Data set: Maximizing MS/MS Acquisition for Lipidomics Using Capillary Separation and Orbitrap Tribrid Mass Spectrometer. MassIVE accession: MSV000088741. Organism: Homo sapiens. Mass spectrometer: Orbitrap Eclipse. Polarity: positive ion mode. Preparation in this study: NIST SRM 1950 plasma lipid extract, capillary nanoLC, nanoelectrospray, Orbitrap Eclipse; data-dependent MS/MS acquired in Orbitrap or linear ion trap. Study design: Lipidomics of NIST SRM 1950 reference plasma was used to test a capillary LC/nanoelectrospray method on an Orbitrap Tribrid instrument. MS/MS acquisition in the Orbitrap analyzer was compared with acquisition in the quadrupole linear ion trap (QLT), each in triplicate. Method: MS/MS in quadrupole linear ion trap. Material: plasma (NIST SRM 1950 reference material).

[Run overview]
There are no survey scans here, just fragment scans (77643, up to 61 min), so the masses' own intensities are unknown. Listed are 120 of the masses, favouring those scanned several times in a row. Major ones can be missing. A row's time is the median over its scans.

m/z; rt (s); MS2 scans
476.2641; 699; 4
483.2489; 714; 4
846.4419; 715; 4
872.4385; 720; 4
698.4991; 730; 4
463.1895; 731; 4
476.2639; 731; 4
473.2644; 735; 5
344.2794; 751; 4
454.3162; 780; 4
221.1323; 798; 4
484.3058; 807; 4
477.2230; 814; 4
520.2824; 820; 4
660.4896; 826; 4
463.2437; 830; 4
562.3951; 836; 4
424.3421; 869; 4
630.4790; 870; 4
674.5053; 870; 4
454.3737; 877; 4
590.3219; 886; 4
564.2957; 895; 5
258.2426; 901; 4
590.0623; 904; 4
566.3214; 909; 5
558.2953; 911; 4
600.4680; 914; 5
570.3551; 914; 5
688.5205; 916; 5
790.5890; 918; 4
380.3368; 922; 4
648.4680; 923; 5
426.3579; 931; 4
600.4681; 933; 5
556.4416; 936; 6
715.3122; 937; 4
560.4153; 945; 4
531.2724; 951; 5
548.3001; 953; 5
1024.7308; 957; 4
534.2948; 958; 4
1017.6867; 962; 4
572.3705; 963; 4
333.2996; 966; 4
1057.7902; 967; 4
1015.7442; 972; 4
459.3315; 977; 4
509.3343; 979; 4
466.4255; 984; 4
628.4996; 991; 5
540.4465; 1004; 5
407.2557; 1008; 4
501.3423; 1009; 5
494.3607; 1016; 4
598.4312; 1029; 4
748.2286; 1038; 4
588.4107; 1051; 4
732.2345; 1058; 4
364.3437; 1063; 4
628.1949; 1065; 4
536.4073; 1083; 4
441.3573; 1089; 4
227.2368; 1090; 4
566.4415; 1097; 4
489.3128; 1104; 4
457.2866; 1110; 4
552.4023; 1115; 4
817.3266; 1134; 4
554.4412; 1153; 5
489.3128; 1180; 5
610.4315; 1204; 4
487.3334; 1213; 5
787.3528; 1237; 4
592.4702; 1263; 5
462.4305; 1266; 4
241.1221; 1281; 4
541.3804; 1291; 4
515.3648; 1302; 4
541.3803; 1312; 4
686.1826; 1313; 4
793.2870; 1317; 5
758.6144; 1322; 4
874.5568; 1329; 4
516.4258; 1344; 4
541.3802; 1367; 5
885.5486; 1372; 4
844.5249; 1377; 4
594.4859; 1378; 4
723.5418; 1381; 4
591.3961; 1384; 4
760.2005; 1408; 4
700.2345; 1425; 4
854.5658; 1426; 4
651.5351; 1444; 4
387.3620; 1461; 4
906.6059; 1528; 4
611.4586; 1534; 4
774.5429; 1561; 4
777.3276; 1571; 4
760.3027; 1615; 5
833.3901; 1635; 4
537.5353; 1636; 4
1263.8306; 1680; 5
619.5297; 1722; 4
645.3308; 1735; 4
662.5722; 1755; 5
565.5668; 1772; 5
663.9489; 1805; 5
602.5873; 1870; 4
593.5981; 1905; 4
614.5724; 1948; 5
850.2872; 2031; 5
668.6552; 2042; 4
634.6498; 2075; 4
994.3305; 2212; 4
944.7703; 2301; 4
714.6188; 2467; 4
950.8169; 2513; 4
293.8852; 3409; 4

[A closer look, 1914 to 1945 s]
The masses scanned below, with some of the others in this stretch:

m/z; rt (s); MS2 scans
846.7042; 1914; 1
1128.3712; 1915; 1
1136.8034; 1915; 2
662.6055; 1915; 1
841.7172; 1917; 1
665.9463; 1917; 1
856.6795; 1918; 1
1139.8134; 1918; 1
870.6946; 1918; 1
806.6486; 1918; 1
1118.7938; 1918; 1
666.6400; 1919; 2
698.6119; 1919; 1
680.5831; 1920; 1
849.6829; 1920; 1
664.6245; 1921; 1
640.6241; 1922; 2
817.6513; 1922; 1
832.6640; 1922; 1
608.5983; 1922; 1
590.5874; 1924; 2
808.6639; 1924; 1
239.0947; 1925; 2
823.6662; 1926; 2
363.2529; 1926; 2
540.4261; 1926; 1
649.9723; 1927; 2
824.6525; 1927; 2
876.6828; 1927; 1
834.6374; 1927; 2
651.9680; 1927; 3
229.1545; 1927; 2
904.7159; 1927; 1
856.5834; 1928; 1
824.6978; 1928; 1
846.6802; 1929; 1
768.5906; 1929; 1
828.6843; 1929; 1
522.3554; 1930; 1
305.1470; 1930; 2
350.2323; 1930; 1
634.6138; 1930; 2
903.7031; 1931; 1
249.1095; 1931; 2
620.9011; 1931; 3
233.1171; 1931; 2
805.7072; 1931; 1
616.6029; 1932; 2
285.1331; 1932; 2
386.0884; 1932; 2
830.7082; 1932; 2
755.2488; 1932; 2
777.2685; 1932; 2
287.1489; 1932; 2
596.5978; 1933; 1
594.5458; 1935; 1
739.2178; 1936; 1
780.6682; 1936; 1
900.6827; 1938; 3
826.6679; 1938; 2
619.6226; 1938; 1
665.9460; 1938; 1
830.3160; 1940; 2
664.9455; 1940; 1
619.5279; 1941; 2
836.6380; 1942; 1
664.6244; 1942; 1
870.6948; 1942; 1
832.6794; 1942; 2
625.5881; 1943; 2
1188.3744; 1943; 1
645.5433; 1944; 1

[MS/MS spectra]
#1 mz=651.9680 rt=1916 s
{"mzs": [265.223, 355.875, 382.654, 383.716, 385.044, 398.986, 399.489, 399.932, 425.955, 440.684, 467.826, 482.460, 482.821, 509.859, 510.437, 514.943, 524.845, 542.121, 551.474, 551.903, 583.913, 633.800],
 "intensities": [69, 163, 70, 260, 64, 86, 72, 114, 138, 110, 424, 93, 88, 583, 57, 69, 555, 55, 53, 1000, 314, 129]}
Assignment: Reads as inorganic or metal-containing ion. (p = 0.65)

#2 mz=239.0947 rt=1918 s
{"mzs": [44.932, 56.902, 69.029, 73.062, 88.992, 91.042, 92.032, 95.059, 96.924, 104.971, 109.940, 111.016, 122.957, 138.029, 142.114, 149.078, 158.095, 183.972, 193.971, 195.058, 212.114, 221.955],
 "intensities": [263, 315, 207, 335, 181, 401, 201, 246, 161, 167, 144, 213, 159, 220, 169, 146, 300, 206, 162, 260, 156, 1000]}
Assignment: No confident formula. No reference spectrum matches.

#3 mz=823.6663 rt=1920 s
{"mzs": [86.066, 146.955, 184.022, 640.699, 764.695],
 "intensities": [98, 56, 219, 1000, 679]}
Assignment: Ion formula C46H93N2NaO6P+; adduct and structure open. This scan alone may not settle the call.

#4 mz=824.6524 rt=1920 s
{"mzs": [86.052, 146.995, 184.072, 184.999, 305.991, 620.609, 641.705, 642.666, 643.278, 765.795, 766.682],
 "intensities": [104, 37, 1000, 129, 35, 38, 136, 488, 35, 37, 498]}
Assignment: [M+H]+ of PC O-40:4, C48H90NO7P (rule-based lipid annotation).
Peak formulas, by exact mass:
  184.999 = C7H6O4P+
  184.072 = C5H15NO4P+

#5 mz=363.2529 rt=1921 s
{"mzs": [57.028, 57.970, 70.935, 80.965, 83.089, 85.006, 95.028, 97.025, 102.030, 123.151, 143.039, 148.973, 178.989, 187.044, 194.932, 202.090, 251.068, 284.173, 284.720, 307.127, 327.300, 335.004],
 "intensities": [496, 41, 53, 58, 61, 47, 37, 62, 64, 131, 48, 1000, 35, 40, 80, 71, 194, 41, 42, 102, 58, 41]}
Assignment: Ion formula C22H35O4+; adduct and structure open. This scan alone may not settle the call. Much of the strong signal is not assigned to this ion.

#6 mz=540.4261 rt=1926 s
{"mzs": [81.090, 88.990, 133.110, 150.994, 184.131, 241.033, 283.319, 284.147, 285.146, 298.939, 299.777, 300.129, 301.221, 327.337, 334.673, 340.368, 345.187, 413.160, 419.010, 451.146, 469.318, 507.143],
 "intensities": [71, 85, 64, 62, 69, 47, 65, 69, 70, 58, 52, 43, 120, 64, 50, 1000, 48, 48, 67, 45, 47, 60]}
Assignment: Best ion formula, uncertain: C31H58NO6+. (p = 0.56)

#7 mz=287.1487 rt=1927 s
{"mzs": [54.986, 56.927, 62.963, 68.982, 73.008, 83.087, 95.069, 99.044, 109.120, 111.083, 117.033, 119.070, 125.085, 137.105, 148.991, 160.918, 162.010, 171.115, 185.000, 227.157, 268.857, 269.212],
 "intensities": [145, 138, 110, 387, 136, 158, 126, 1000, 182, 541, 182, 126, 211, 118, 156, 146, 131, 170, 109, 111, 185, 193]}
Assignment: Best ion formula, uncertain: C14H23O6+. Much of the strong signal is not assigned to this ion.

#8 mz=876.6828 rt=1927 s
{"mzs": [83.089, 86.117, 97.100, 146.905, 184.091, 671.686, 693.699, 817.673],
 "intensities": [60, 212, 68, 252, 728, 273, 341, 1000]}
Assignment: Ion formula C52H95NO7P+; adduct and structure open. This scan alone may not settle the call.

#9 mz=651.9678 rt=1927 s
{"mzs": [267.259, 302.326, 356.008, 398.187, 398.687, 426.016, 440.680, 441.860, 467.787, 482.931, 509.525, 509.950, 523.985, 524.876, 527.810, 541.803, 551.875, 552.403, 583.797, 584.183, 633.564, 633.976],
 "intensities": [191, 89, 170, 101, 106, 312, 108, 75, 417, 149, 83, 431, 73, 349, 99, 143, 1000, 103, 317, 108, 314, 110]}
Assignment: Reads as inorganic or metal-containing ion. (p = 0.65)

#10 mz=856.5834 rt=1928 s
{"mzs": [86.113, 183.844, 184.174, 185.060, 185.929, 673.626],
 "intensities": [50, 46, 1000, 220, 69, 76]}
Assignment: Best ion formula, uncertain: C48H84NNaO8P+. This ion alone may not settle the call. Much of the strong signal is not assigned to this ion.

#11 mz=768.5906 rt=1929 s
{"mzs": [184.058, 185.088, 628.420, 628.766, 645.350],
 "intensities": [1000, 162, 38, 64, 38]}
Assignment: Best ion formula, uncertain: C44H83NO7P+.

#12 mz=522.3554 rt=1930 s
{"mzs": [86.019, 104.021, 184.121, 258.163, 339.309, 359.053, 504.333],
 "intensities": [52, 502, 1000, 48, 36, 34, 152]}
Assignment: Ion formula C26H53NO7P+; adduct and structure open. This scan alone may not settle the call. Much of the strong signal is not assigned to this ion.

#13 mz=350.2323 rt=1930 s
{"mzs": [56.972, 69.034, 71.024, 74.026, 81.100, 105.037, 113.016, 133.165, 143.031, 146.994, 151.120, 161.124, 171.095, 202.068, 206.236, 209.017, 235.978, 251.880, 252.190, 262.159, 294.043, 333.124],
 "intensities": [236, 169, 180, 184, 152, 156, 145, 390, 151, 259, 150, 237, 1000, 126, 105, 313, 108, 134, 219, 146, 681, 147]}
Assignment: Best ion formula, uncertain: C20H32NO4+. Much of the strong signal is not assigned to this ion.

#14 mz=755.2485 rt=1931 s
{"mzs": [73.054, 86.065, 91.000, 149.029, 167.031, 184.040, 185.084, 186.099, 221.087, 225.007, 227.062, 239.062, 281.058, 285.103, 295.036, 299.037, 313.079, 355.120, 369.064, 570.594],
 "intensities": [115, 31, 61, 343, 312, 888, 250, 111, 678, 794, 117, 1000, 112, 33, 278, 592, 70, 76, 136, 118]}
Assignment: Reads as siloxane background ion. This scan alone may not settle the call. (p = 0.93)

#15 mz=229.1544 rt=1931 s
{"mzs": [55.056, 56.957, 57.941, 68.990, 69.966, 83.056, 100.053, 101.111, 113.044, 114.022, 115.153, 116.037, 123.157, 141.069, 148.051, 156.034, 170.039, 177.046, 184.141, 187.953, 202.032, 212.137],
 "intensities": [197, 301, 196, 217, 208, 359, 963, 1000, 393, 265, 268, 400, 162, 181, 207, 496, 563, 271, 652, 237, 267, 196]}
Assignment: Best ion formula, uncertain: C11H21N2O3+. This scan alone may not settle the call. Much of the strong signal is not assigned to this ion.

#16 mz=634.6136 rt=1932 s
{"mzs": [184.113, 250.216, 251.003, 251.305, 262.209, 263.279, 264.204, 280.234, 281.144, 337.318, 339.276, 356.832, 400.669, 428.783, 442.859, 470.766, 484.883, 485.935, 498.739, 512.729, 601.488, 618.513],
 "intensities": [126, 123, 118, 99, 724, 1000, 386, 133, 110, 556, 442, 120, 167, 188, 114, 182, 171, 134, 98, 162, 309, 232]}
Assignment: Ion formula C41H80NO3+; adduct and structure open. This scan alone may not settle the call. Much of the strong signal is not assigned to this ion.

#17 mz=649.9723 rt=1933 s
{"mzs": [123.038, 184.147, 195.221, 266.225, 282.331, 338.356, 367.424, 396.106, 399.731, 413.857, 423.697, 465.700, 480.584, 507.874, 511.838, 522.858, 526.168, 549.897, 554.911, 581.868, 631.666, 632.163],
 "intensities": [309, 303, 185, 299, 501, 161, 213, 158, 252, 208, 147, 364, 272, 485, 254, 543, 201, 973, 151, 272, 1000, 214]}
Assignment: Reads as inorganic or metal-containing ion. (p = 0.65)

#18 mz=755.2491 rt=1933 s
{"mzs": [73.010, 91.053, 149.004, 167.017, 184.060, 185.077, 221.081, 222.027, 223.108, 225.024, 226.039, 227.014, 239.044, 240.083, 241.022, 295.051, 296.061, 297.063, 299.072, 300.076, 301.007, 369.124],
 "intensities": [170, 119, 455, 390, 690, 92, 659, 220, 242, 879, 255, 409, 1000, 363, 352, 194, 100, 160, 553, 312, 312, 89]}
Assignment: Reads as siloxane background ion. This scan alone may not settle the call. (p = 0.93)

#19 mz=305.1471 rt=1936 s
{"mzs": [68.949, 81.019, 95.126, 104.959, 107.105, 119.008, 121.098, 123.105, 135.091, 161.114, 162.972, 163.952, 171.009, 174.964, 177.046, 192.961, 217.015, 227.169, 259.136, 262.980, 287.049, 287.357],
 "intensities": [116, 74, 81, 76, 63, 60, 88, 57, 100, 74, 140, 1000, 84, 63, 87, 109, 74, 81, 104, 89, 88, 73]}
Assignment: Best ion formula, uncertain: C14H22N2NaO4+. This ion alone may not settle the call. Much of the strong signal is not assigned to this ion.

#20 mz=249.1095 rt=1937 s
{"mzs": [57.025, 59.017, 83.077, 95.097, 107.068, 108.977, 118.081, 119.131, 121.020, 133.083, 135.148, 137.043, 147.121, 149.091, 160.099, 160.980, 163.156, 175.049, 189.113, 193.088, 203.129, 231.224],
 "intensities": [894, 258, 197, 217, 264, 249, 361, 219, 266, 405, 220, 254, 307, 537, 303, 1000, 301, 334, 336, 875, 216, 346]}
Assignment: Ion formula C12H18NaO4+; adduct and structure open. This ion alone may not settle the call. Much of the strong signal is not assigned to this ion.

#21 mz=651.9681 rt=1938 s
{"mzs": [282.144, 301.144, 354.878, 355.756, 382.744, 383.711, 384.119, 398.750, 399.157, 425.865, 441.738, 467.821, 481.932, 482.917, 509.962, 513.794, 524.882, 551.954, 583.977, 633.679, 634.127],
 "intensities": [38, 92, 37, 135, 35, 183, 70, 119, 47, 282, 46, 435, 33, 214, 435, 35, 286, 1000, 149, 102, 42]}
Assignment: Reads as inorganic or metal-containing ion. (p = 0.65)

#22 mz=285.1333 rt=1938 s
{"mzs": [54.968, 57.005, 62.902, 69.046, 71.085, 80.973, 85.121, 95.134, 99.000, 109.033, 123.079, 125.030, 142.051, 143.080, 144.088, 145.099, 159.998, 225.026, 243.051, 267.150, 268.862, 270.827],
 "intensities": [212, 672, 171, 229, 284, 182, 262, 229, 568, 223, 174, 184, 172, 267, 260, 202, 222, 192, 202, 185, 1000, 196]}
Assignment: Losses from the precursor: C6H10O5 to 123.079. No confident formula. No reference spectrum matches.

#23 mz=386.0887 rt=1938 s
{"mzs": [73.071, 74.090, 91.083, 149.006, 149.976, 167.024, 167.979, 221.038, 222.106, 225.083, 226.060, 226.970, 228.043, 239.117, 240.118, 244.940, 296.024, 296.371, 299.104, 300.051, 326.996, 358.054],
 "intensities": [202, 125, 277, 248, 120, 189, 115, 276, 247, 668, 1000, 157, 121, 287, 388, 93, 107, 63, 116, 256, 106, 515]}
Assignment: Tentative formulas, best first: C16H16F3N3O3P+ 0.08. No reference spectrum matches.

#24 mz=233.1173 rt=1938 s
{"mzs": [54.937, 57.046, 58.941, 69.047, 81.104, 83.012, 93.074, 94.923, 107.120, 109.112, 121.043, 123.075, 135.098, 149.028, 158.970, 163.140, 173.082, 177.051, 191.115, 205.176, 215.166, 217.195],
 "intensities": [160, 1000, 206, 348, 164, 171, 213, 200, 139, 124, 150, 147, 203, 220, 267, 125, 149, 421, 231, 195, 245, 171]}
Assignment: No confident formula. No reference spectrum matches.

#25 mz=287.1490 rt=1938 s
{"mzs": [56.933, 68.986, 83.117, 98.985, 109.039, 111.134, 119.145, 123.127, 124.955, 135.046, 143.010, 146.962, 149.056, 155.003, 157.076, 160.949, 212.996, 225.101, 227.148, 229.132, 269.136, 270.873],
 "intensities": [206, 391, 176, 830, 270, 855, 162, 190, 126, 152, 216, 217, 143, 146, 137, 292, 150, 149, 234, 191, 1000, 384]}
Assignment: No confident formula. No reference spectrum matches.

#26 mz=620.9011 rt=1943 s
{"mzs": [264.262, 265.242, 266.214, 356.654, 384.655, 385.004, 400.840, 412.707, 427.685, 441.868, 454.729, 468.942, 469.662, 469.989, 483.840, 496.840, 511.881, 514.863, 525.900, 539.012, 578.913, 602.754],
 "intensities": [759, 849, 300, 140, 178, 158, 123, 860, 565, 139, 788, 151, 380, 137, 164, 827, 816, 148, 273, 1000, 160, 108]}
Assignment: Reads as inorganic or metal-containing ion. (p = 0.65)

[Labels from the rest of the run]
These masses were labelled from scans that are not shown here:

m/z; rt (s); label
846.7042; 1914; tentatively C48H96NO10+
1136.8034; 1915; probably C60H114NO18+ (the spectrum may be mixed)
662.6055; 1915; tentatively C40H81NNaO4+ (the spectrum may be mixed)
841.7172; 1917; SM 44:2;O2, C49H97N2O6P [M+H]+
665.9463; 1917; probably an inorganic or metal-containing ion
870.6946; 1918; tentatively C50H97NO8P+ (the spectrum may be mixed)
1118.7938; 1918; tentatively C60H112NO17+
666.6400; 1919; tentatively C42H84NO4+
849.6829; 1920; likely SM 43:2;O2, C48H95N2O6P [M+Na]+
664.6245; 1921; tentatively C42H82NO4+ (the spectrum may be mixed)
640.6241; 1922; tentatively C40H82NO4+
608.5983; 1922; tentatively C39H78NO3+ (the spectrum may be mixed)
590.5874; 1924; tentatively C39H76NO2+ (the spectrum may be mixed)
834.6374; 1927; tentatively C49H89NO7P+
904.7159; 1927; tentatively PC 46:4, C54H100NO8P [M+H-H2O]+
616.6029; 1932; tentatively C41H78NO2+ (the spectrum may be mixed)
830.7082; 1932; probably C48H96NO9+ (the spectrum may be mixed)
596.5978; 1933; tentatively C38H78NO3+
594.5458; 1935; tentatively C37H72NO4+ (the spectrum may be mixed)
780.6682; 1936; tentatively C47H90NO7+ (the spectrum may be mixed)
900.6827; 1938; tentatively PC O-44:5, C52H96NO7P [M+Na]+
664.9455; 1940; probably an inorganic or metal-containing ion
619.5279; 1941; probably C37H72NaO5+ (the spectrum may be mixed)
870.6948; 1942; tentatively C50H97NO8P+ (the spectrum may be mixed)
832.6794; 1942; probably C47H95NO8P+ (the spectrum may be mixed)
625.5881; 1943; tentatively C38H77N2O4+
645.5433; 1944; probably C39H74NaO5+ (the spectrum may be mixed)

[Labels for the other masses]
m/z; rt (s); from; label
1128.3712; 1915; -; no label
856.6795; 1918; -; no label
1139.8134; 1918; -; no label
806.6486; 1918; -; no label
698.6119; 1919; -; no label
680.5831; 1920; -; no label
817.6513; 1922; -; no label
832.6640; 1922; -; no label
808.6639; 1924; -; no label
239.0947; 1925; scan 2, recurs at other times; no label (perhaps background, or a peak's tail)
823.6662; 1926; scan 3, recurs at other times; probably C46H93N2NaO6P+ (perhaps background, or a peak's tail)
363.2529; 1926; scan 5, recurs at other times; probably C22H35O4+ (the spectrum may be mixed) (perhaps background, or a peak's tail)
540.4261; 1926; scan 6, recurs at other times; tentatively C31H58NO6+ (perhaps background, or a peak's tail)
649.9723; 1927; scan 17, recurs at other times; probably an inorganic or metal-containing ion (perhaps background, or a peak's tail)
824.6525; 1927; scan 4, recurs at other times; PC O-40:4, C48H90NO7P [M+H]+ (perhaps background, or a peak's tail)
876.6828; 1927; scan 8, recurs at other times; probably C52H95NO7P+ (perhaps background, or a peak's tail)
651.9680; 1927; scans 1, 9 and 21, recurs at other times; probably an inorganic or metal-containing ion (perhaps background, or a peak's tail)
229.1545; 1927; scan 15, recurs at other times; tentatively C11H21N2O3+ (the spectrum may be mixed) (perhaps background, or a peak's tail)
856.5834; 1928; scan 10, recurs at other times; tentatively C48H84NNaO8P+ (the spectrum may be mixed) (perhaps background, or a peak's tail)
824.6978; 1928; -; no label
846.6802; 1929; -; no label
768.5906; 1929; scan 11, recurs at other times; tentatively C44H83NO7P+ (perhaps background, or a peak's tail)
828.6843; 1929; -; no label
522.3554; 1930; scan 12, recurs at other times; probably C26H53NO7P+ (the spectrum may be mixed) (perhaps background, or a peak's tail)
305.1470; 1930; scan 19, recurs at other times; tentatively C14H22N2NaO4+ (the spectrum may be mixed) (perhaps background, or a peak's tail)
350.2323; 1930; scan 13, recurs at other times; tentatively C20H32NO4+ (the spectrum may be mixed) (perhaps background, or a peak's tail)
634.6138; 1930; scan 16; probably C41H80NO3+ (the spectrum may be mixed)
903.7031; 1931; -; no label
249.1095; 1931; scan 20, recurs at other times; probably C12H18NaO4+ (the spectrum may be mixed) (perhaps background, or a peak's tail)
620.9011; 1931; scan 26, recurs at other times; probably an inorganic or metal-containing ion (perhaps background, or a peak's tail)
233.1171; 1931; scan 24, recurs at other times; no label (perhaps background, or a peak's tail)
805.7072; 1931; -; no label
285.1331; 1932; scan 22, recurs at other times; no label (perhaps background, or a peak's tail)
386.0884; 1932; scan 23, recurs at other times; no label (perhaps background, or a peak's tail)
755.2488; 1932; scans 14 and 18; probably a siloxane background ion
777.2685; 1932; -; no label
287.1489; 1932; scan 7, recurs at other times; tentatively C14H23O6+ (the spectrum may be mixed) (perhaps background, or a peak's tail)
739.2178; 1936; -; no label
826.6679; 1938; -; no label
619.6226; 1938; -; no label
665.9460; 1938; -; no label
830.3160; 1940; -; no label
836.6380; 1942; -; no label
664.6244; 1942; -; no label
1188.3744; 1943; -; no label